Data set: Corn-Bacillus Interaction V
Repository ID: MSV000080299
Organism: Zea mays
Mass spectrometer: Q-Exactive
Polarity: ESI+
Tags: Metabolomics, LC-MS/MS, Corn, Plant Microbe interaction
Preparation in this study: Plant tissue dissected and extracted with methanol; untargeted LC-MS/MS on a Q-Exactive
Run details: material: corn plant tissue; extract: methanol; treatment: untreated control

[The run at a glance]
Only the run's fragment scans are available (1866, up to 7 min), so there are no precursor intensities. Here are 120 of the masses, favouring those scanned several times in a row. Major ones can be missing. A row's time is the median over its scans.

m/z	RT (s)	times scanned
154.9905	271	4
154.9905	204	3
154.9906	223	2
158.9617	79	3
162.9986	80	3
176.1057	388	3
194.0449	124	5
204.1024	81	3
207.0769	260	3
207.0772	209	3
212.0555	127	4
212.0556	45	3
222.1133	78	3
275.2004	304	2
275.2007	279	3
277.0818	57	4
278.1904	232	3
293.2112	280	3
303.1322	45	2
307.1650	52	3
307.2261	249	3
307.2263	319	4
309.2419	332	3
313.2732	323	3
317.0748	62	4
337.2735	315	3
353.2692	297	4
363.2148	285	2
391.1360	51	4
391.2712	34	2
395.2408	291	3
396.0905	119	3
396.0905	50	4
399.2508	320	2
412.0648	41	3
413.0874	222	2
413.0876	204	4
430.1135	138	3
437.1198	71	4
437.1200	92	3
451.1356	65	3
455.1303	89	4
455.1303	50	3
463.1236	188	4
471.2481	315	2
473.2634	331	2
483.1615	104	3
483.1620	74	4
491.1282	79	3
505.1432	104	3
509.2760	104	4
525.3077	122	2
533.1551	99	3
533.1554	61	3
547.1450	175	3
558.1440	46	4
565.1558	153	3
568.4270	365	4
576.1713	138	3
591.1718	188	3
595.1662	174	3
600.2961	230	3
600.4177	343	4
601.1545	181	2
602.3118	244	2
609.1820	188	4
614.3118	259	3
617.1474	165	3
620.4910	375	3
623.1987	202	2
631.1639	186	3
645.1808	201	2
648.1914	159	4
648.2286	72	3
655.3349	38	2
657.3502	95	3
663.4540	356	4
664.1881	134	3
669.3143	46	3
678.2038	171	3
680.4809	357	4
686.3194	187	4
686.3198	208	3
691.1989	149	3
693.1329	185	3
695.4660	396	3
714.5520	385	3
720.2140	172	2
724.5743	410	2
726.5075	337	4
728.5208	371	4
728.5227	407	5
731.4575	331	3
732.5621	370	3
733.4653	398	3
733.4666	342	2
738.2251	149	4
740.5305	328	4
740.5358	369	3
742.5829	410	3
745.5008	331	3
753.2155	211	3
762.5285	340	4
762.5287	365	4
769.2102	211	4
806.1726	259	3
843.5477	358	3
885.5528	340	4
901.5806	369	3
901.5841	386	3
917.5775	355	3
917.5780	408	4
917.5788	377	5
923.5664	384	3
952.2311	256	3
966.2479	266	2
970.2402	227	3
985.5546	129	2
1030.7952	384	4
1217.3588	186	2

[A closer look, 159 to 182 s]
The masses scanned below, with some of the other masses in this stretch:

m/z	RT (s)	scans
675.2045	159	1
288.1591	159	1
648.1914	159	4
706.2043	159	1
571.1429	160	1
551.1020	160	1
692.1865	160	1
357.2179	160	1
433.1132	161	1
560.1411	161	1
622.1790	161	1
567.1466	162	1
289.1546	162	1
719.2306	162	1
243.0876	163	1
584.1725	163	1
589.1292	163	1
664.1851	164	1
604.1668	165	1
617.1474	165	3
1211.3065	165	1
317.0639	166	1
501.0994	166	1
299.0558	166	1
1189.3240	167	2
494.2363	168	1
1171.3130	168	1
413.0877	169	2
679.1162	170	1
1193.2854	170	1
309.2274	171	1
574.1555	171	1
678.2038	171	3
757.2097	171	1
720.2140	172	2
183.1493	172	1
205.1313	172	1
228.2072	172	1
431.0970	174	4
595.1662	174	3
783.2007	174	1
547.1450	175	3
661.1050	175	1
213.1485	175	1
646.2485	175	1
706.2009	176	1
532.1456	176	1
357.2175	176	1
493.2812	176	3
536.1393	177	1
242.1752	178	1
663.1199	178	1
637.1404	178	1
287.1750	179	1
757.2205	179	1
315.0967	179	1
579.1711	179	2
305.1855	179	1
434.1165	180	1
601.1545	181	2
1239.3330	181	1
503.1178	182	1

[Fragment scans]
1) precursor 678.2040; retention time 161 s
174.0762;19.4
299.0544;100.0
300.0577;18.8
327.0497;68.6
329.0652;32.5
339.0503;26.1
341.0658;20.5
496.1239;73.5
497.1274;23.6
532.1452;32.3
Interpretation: Likely formula C31H35NO16 ([M+H]+, ion C31H36NO16+). Estimated probability 0.91.
Assigned peaks:
- 532.1452 C25H26NO12+ loss of C6H10O4
- 496.1239 C25H22NO10+ loss of C6H14O6
- 341.0658 C18H13O7+
- 339.0503 C18H11O7+
- 329.0652 C17H13O7+
- 327.0497 C17H11O7+
- 299.0544 C16H11O6+
- 174.0762 C7H12NO4+

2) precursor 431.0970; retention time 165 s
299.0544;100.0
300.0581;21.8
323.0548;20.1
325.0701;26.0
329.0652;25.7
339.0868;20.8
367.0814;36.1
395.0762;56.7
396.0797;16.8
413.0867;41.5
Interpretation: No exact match. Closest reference: a known compound, O=C1c2c(O)cc(O)cc2OC(c2ccc(O)c(OC3OC(CO)C(O)C(O)C3O)c2)C1O ([M+H-H2O]+ 449.1078), shifted by -18.0106 (-H2O). Ion formula C21H19O10+. Treat the relationship as a lead only.
Assigned peaks:
- 413.0867 C21H17O9+ loss of H2O
- 395.0762 C21H15O8+ loss of 2 H2O
- 367.0814 C20H15O7+ loss of CH2O2 + H2O
- 339.0868 C19H15O6+ loss of C2H4O4
- 329.0652 C17H13O7+ loss of C4H6O3
- 325.0701 C18H13O6+ loss of C3H6O4
- 299.0544 C16H11O6+ loss of C5H8O4

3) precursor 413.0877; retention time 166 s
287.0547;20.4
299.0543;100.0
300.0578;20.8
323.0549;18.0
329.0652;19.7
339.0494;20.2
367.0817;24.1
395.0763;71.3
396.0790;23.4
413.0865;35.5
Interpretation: The ion is C21H17O9+. Estimated probability 0.99.
Assigned peaks:
- 413.0865 precursor
- 395.0763 C21H15O8+ loss of H2O
- 367.0817 C20H15O7+ loss of CH2O2
- 339.0494 C18H11O7+ loss of C3H6O2
- 329.0652 C17H13O7+ loss of C4H4O2
- 323.0549 C18H11O6+ loss of C3H6O3
- 299.0543 C16H11O6+ loss of C5H6O3
- 287.0547 C15H11O6+ loss of C6H6O3

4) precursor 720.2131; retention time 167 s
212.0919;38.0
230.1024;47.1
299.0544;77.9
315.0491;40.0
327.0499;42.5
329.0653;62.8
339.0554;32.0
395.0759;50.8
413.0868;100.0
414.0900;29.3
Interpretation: Candidate ion formulas, none certain: C33H38NO17+ 0.80. If C33H38NO17+: fragment formulas: 413.0868 C21H17O9+, 395.0759 C21H15O8+, 339.0554 C11H15O12+, 329.0653 C17H13O7+, 327.0499 C17H11O7+, 315.0491 C16H11O7+, 299.0544 C16H11O6+, 230.1024 C10H16NO5+, 212.0919 C10H14NO4+. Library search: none.

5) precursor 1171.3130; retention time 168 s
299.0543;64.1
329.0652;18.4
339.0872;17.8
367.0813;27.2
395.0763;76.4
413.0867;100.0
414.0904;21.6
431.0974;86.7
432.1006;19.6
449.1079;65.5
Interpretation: The ion is C54H59O29+. This ion alone may not settle the call. Estimated probability 0.96.
Assigned peaks:
- 449.1079 C21H21O11+
- 431.0974 C21H19O10+
- 413.0867 C21H17O9+
- 395.0763 C21H15O8+
- 367.0813 C20H15O7+
- 339.0872 C19H15O6+
- 329.0652 C17H13O7+
- 299.0543 C16H11O6+

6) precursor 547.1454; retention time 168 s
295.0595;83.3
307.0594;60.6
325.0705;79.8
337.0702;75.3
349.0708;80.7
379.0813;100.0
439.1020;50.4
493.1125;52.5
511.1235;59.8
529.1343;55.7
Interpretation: The ion is C26H27O13+. Estimated probability 0.99.
Assigned peaks:
- 529.1343 C26H25O12+ loss of H2O
- 511.1235 C26H23O11+ loss of 2 H2O
- 493.1125 C26H21O10+ loss of 3 H2O
- 439.1020 C23H19O9+ loss of C3H8O4
- 379.0813 C21H15O7+ loss of C5H12O6
- 349.0708 C20H13O6+ loss of C6H14O7
- 337.0702 C19H13O6+
- 325.0705 C18H13O6+
- 307.0594 C18H11O5+
- 295.0595 C17H11O5+

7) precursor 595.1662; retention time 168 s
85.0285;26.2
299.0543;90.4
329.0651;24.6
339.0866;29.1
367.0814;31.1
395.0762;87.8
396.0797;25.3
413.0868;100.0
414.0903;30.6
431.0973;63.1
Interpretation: The ion is C27H31O15+. Estimated probability 1.00.
Assigned peaks:
- 431.0973 C21H19O10+ loss of C6H12O5
- 413.0868 C21H17O9+ loss of C6H14O6
- 367.0814 C20H15O7+
- 339.0866 C19H15O6+
- 329.0651 C17H13O7+
- 299.0543 C16H11O6+
- 85.0285 C4H5O2+

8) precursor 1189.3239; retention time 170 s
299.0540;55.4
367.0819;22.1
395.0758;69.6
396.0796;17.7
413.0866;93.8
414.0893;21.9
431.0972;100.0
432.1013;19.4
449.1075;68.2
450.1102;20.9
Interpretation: The ion is C54H61O30+. Estimated probability 0.99. Likely class: Flavonoids.
Assigned peaks:
- 449.1075 C21H21O11+
- 431.0972 C21H19O10+
- 413.0866 C21H17O9+
- 395.0758 C21H15O8+
- 367.0819 C20H15O7+
- 299.0540 C16H11O6+

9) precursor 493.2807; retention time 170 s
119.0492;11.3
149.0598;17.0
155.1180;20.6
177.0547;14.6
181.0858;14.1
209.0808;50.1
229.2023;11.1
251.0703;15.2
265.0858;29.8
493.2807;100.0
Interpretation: [M+H]+ of C28H36N4O4; a weak lead is O=C1C2c3cc(ccc3OC2c2ccc(O)cc2)C2CC(O)=NCCCN1CCCCNCCCN2 or something close to it. A better scan would help confirm this. Estimated probability 0.50.
Assigned peaks:
- 493.2807 precursor
- 265.0858 C17H13O3+
- 251.0703 C16H11O3+
- 229.2023 C11H25N4O+
- 209.0808 C11H13O4+
- 181.0858 C10H13O3+
- 177.0547 C10H9O3+
- 155.1180 C8H15N2O+
- 149.0598 C9H9O2+
- 119.0492 C8H7O+
Ranked candidates for C28H36N4O4 [M+H]+:
- 0.28 O=C1C2c3cc(ccc3OC2c2ccc(O)cc2)C2CC(O)=NCCCN1CCCCNCCCN2
- 0.08 O=C1CC2NCCCNCCCCN(CCCN1)C(=O)C=Cc1ccc(O)c(c1)Oc1ccc2cc1
- 0.04 O=C1CC2NCCCNCCCCN(CCCN1)C(=O)C1c3c(cccc32)OC1c1ccc(O)cc1
- 0.60 something else

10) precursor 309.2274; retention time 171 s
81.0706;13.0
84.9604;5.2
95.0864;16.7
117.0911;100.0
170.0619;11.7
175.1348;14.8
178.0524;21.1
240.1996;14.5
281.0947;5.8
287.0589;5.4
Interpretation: By mass alone: 117.0911 C6H13O2+, 95.0864 C7H11+, 81.0706 C6H9+. Candidate ion formulas, none certain: C15H33O6+ 0.30. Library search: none.

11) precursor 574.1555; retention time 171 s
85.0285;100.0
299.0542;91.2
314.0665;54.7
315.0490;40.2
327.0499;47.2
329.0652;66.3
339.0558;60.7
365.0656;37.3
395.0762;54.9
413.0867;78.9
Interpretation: Ion formula probably C27H28NO13+. Estimated probability 0.83.
Assigned peaks:
- 413.0867 C21H17O9+ loss of C6H11NO4
- 395.0762 C21H15O8+ loss of C6H13NO5
- 365.0656 C20H13O7+
- 339.0558 C11H15O12+
- 329.0652 C17H13O7+
- 327.0499 C17H11O7+
- 315.0490 C16H11O7+
- 314.0665 C16H12NO6+
- 299.0542 C16H11O6+
- 85.0285 C4H5O2+

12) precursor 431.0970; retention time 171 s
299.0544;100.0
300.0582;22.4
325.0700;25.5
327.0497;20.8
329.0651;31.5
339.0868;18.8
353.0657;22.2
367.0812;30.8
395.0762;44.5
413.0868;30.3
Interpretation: Level 3: related to the [M+H-H2O]+ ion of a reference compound, O=C1c2c(O)cc(O)cc2OC(c2ccc(O)c(OC3OC(CO)C(O)C(O)C3O)c2)C1O, with -H2O (-18.0106 Da). That gives C21H19O10+. Treat the relationship as a lead only.
Assigned peaks:
- 413.0868 C21H17O9+ loss of H2O
- 395.0762 C21H15O8+ loss of 2 H2O
- 367.0812 C20H15O7+ loss of CH2O2 + H2O
- 353.0657 C19H13O7+ loss of C2H6O3
- 339.0868 C19H15O6+ loss of C2H4O4
- 329.0651 C17H13O7+ loss of C4H6O3
- 327.0497 C17H11O7+ loss of C4H8O3
- 325.0700 C18H13O6+ loss of C3H6O4
- 299.0544 C16H11O6+ loss of C5H8O4

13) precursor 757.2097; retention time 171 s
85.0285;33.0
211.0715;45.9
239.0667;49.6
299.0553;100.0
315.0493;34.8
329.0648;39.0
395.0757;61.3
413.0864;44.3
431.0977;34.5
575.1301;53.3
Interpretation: By mass alone: 85.0285 C4H5O2+. Candidate ion formulas, none certain: C32H41N2O17S+ 0.08. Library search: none.

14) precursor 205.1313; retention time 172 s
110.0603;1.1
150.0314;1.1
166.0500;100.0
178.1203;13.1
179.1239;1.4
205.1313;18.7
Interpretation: Ion formula probably C10H18N2NaO+. Some main peaks are unassigned, so the spectrum may be mixed.

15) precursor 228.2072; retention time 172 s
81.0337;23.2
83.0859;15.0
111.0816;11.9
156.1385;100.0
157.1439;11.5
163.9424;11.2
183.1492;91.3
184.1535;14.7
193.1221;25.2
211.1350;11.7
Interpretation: Ion formula probably C12H26N3O+. A better scan would help confirm this. Estimated probability 0.84.
Assigned peaks:
- 183.1492 C10H19N2O+ loss of C2H7N
- 156.1385 C9H18NO+ loss of C3H8N2
- 83.0859 C6H11+ loss of C6H15N3O
- 81.0337 C5H5O+

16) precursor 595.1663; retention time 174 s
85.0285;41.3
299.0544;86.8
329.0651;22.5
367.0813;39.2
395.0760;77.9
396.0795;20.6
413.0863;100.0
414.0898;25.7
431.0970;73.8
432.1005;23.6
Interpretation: The ion is C27H31O15+. Estimated probability 1.00.
Assigned peaks:
- 431.0970 C21H19O10+ loss of C6H12O5
- 413.0863 C21H17O9+ loss of C6H14O6
- 367.0813 C20H15O7+
- 329.0651 C17H13O7+
- 299.0544 C16H11O6+
- 85.0285 C4H5O2+

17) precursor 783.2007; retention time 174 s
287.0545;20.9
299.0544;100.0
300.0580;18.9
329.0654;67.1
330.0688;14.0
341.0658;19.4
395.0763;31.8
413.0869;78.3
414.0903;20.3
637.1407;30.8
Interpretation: Likely formula C34H38O21 ([M+H]+, ion C34H39O21+). Estimated probability 0.87.
Assigned peaks:
- 637.1407 C28H29O17+ loss of C6H10O4
- 413.0869 C21H17O9+
- 395.0763 C21H15O8+
- 341.0658 C18H13O7+
- 329.0654 C17H13O7+
- 299.0544 C16H11O6+
- 287.0545 C15H11O6+

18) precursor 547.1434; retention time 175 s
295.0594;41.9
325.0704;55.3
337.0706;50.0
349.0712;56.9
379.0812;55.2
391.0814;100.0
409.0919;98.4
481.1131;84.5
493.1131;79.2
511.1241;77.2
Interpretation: The ion is C26H27O13+. Estimated probability 1.00.
Assigned peaks:
- 511.1241 C26H23O11+ loss of 2 H2O
- 493.1131 C26H21O10+ loss of 3 H2O
- 481.1131 C25H21O10+
- 409.0919 C22H17O8+ loss of C4H10O5
- 379.0812 C21H15O7+ loss of C5H12O6
- 349.0712 C20H13O6+ loss of C6H14O7
- 337.0706 C19H13O6+
- 325.0704 C18H13O6+
- 295.0594 C17H11O5+

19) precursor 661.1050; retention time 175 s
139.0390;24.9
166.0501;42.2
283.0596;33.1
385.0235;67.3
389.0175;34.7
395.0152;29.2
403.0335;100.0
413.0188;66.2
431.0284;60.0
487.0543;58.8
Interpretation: By mass alone: 139.0390 C7H7O3+. No formula scored well. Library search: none.

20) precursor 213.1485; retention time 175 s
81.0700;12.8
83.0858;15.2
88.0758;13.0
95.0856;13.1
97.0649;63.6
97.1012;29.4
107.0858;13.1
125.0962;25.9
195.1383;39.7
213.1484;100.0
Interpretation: The ion is C12H21O3+. Estimated probability 1.00.
Assigned peaks:
- 213.1484 precursor
- 195.1383 C12H19O2+ loss of H2O
- 125.0962 C8H13O+ loss of C4H8O2
- 107.0858 C8H11+ loss of C4H10O3
- 97.1012 C7H13+ loss of C5H8O3
- 97.0649 C6H9O+ loss of C6H12O2
- 95.0856 C7H11+ loss of C5H10O3
- 83.0858 C6H11+ loss of C6H10O3
- 81.0700 C6H9+ loss of C6H12O3

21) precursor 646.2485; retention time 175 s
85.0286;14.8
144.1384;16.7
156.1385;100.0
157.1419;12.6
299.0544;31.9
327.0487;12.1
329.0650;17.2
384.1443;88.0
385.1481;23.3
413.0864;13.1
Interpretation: By mass alone: 156.1385 C9H18NO+, 144.1384 C8H18NO+, 85.0286 C4H5O2+. Candidate ion formulas, none certain: C32H40NO13+ 0.28; C30H41NNaO13+ 0.09. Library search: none.

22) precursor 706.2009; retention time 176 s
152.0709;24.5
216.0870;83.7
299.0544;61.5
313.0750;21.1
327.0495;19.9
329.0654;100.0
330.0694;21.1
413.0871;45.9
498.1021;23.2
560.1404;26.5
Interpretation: By mass alone: 152.0709 C8H10NO2+. No formula scored well. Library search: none.

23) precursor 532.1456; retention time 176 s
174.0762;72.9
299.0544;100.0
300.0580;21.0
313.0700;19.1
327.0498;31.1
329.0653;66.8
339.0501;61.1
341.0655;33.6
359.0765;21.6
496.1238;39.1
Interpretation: Likely formula C25H25NO12 ([M+H]+, ion C25H26NO12+). Estimated probability 0.77.
Assigned peaks:
- 496.1238 C25H22NO10+ loss of 2 H2O
- 359.0765 C18H15O8+ loss of C7H11NO4
- 341.0655 C18H13O7+ loss of C7H13NO5
- 339.0501 C18H11O7+ loss of C7H15NO5
- 329.0653 C17H13O7+
- 327.0498 C17H11O7+
- 313.0700 C17H13O6+
- 299.0544 C16H11O6+
- 174.0762 C7H12NO4+

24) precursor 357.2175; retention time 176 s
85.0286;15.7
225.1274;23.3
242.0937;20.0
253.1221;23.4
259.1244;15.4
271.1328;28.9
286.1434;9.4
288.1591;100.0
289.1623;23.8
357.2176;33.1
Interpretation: Level 4: C21H28N2O3 | [M+H]+.
Assigned peaks:
- 357.2176 precursor
- 288.1591 C17H22NO3+ loss of C4H7N
- 286.1434 C17H20NO3+ loss of C4H9N
- 271.1328 C17H19O3+ loss of C4H10N2
- 259.1244 C18H15N2+
- 253.1221 C17H17O2+ loss of C4H12N2O
- 242.0937 C15H14O3+•
- 225.1274 C16H17O+ loss of C5H12N2O2
- 85.0286 C4H5O2+

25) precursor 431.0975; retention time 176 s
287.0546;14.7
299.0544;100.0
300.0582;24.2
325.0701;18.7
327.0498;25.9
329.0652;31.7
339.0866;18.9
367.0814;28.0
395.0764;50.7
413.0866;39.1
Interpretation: Level 3: related to the [M+H-H2O]+ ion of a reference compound, O=C1c2c(O)cc(O)cc2OC(c2ccc(O)c(OC3OC(CO)C(O)C(O)C3O)c2)C1O, with -H2O (-18.0106 Da). That gives C21H19O10+. Treat the relationship as a lead only.
Assigned peaks:
- 413.0866 C21H17O9+ loss of H2O
- 395.0764 C21H15O8+ loss of 2 H2O
- 367.0814 C20H15O7+ loss of CH2O2 + H2O
- 339.0866 C19H15O6+ loss of C2H4O4
- 329.0652 C17H13O7+ loss of C4H6O3
- 327.0498 C17H11O7+ loss of C4H8O3
- 325.0701 C18H13O6+ loss of C3H6O4
- 299.0544 C16H11O6+ loss of C5H8O4
- 287.0546 C15H11O6+ loss of C6H8O4

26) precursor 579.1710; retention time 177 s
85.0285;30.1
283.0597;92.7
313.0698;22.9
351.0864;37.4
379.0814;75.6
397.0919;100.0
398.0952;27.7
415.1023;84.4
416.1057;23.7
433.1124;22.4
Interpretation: Likely isovitexin 2''-O-rhamnoside, CC1OC(OC2C(c3c(O)cc4oc(-c5ccc(O)cc5)cc(=O)c4c3O)OC(CO)C(O)C2O)C(O)C(O)C1O or a close isomer (C27H30O14, [M+H]+). Estimated probability 0.70.
Assigned peaks:
- 433.1124 C21H21O10+ loss of C6H10O4
- 415.1023 C21H19O9+ loss of C6H12O5
- 397.0919 C21H17O8+ loss of C6H14O6
- 351.0864 C20H15O6+
- 313.0698 C17H13O6+
- 283.0597 C16H11O5+
- 85.0285 C4H5O2+

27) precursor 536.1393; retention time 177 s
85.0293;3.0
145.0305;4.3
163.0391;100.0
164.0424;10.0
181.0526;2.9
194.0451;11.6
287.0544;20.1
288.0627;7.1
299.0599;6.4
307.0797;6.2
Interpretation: Likely formula C24H22O13 ([M+NH4]+, ion C24H26NO13+). Estimated probability 0.86.
Assigned peaks:
- 299.0599 C9H15O11+
- 287.0544 C15H11O6+
- 194.0451 C9H8NO4+
- 163.0391 C9H7O3+

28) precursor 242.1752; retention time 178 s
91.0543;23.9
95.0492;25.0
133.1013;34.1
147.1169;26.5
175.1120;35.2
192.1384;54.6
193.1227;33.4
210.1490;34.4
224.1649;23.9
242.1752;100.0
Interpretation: Likely formula C13H23NO3 ([M+H]+, ion C13H24NO3+). Estimated probability 0.75.
Assigned peaks:
- 242.1752 precursor
- 224.1649 C13H22NO2+ loss of H2O
- 210.1490 C12H20NO2+ loss of CH4O
- 193.1227 C12H17O2+
- 192.1384 C12H18NO+
- 175.1120 C12H15O+
- 147.1169 C11H15+
- 133.1013 C10H13+
- 95.0492 C6H7O+ loss of C7H17NO2
- 91.0543 C7H7+

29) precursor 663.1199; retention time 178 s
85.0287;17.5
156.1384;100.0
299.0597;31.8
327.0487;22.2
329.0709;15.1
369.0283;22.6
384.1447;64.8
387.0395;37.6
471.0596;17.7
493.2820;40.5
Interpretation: By mass alone: 156.1384 C9H18NO+, 85.0287 C4H5O2+. No formula scored well. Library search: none.

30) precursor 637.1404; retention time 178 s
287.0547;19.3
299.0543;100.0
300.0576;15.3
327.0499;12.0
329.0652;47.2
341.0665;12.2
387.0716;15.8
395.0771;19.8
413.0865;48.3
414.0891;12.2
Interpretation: Likely formula C28H28O17 ([M+H]+, ion C28H29O17+). Estimated probability 0.73.
Assigned peaks:
- 413.0865 C21H17O9+
- 395.0771 C21H15O8+
- 387.0716 C19H15O9+
- 341.0665 C18H13O7+
- 329.0652 C17H13O7+
- 327.0499 C17H11O7+
- 299.0543 C16H11O6+
- 287.0547 C15H11O6+

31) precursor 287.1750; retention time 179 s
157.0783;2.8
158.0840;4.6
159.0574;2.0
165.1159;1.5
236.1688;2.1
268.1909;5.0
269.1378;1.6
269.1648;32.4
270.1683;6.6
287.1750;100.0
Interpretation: Ion formula probably C17H23N2O2+. Estimated probability 0.52.
Assigned peaks:
- 287.1750 precursor
- 269.1648 C17H21N2O+ loss of H2O
- 158.0840 C10H10N2+•

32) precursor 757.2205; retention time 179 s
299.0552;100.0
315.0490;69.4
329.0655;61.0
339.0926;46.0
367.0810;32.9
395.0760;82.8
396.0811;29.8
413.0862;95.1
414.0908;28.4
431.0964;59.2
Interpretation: The ion is C33H41O20+. Estimated probability 1.00.
Assigned peaks:
- 431.0964 C21H19O10+
- 413.0862 C21H17O9+
- 395.0760 C21H15O8+
- 367.0810 C20H15O7+
- 339.0926 C12H19O11+
- 329.0655 C17H13O7+
- 315.0490 C16H11O7+
- 299.0552 C16H11O6+

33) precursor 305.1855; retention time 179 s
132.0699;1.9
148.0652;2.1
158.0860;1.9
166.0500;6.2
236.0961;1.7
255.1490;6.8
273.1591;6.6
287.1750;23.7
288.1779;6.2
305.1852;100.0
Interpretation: Neutral losses: H2O to 287.1750, CH4O to 273.1591. Candidate ion formulas, none certain: C17H25N2O3+ 0.94. Top candidate: [M+H]+ of C17H24N2O3. If C17H25N2O3+: fragments: 287.1750 C17H23N2O2+, 273.1591 C16H21N2O2+, 255.1490 C16H19N2O+, 166.0500 C8H8NO3+. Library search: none.

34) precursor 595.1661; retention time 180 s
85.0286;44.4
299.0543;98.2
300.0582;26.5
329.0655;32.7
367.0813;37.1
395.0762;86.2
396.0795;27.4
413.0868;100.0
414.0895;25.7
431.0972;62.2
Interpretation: The ion is C27H31O15+. Estimated probability 1.00.
Assigned peaks:
- 431.0972 C21H19O10+ loss of C6H12O5
- 413.0868 C21H17O9+ loss of C6H14O6
- 367.0813 C20H15O7+
- 329.0655 C17H13O7+
- 299.0543 C16H11O6+
- 85.0286 C4H5O2+

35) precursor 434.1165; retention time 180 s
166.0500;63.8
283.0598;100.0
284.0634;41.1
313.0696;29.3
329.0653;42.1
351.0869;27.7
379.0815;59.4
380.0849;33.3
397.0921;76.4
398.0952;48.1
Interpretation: Likely metal adduct ion. Estimated probability 0.66.

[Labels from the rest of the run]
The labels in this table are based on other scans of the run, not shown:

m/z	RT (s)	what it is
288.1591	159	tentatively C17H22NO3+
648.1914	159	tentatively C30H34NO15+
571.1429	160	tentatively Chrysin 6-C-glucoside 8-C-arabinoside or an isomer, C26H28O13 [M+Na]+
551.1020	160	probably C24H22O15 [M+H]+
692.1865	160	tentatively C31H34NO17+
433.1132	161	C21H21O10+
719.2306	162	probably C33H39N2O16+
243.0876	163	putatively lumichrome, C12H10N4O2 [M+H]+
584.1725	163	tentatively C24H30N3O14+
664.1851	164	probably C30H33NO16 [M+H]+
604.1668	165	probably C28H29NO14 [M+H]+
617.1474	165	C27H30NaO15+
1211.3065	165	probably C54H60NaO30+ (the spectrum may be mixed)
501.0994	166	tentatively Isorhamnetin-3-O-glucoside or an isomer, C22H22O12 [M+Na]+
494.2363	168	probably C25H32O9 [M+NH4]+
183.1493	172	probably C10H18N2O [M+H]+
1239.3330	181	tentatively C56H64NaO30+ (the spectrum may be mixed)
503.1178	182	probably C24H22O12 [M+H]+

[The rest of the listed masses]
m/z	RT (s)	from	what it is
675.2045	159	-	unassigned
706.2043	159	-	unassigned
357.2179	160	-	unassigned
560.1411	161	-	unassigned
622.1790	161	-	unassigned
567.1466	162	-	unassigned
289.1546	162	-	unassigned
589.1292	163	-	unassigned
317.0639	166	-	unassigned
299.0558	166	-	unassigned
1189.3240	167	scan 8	C54H61O30+
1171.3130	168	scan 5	probably C54H59O29+
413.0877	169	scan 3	C21H17O9+
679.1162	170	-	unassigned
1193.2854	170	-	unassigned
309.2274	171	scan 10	unassigned
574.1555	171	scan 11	tentatively C27H28NO13+
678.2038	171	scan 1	probably C31H35NO16 [M+H]+
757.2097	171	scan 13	unassigned
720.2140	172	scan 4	unassigned
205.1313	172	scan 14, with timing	probably [M+Na]+ of the molecule that gives 183.1493 (C10H18N2O)
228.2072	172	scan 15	tentatively C12H26N3O+
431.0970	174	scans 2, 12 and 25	C21H19O10+
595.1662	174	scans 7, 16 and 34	C27H31O15+
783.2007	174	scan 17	probably C34H38O21 [M+H]+
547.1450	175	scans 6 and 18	C26H27O13+
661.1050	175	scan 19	unassigned
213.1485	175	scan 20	C12H21O3+
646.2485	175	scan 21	unassigned
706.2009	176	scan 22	unassigned
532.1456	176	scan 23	probably C25H25NO12 [M+H]+
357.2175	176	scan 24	probably C21H28N2O3 [M+H]+
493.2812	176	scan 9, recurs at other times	tentatively O=C1C2c3cc(ccc3OC2c2ccc(O)cc2)C2CC(O)=NCCCN1CCCCNCCCN2 or an isomer, C28H36N4O4 [M+H]+ (perhaps background, or a peak's tail)
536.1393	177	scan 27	probably C24H22O13 [M+NH4]+
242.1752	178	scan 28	probably C13H23NO3 [M+H]+
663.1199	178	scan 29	unassigned
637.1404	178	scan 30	probably C28H28O17 [M+H]+
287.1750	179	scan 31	tentatively C17H23N2O2+
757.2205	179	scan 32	C33H41O20+
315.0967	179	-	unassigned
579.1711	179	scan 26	likely isovitexin 2''-O-rhamnoside or an isomer, C27H30O14 [M+H]+
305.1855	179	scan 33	unassigned
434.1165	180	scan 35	probably a metal adduct ion
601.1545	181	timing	probably [M+Na]+ of the molecule that gives 579.1711 (likely isovitexin 2''-O-rhamnoside or an isomer)

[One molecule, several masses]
- At 172 s, 2 masses probably come from one molecule, C10H18N2O: 183.1493 [M+H]+ and 205.1313 [M+Na]+.
- At 179 s, 2 masses probably come from one molecule, likely isovitexin 2''-O-rhamnoside or an isomer (C27H30O14): 579.1711 [M+H]+ and 601.1545 [M+Na]+.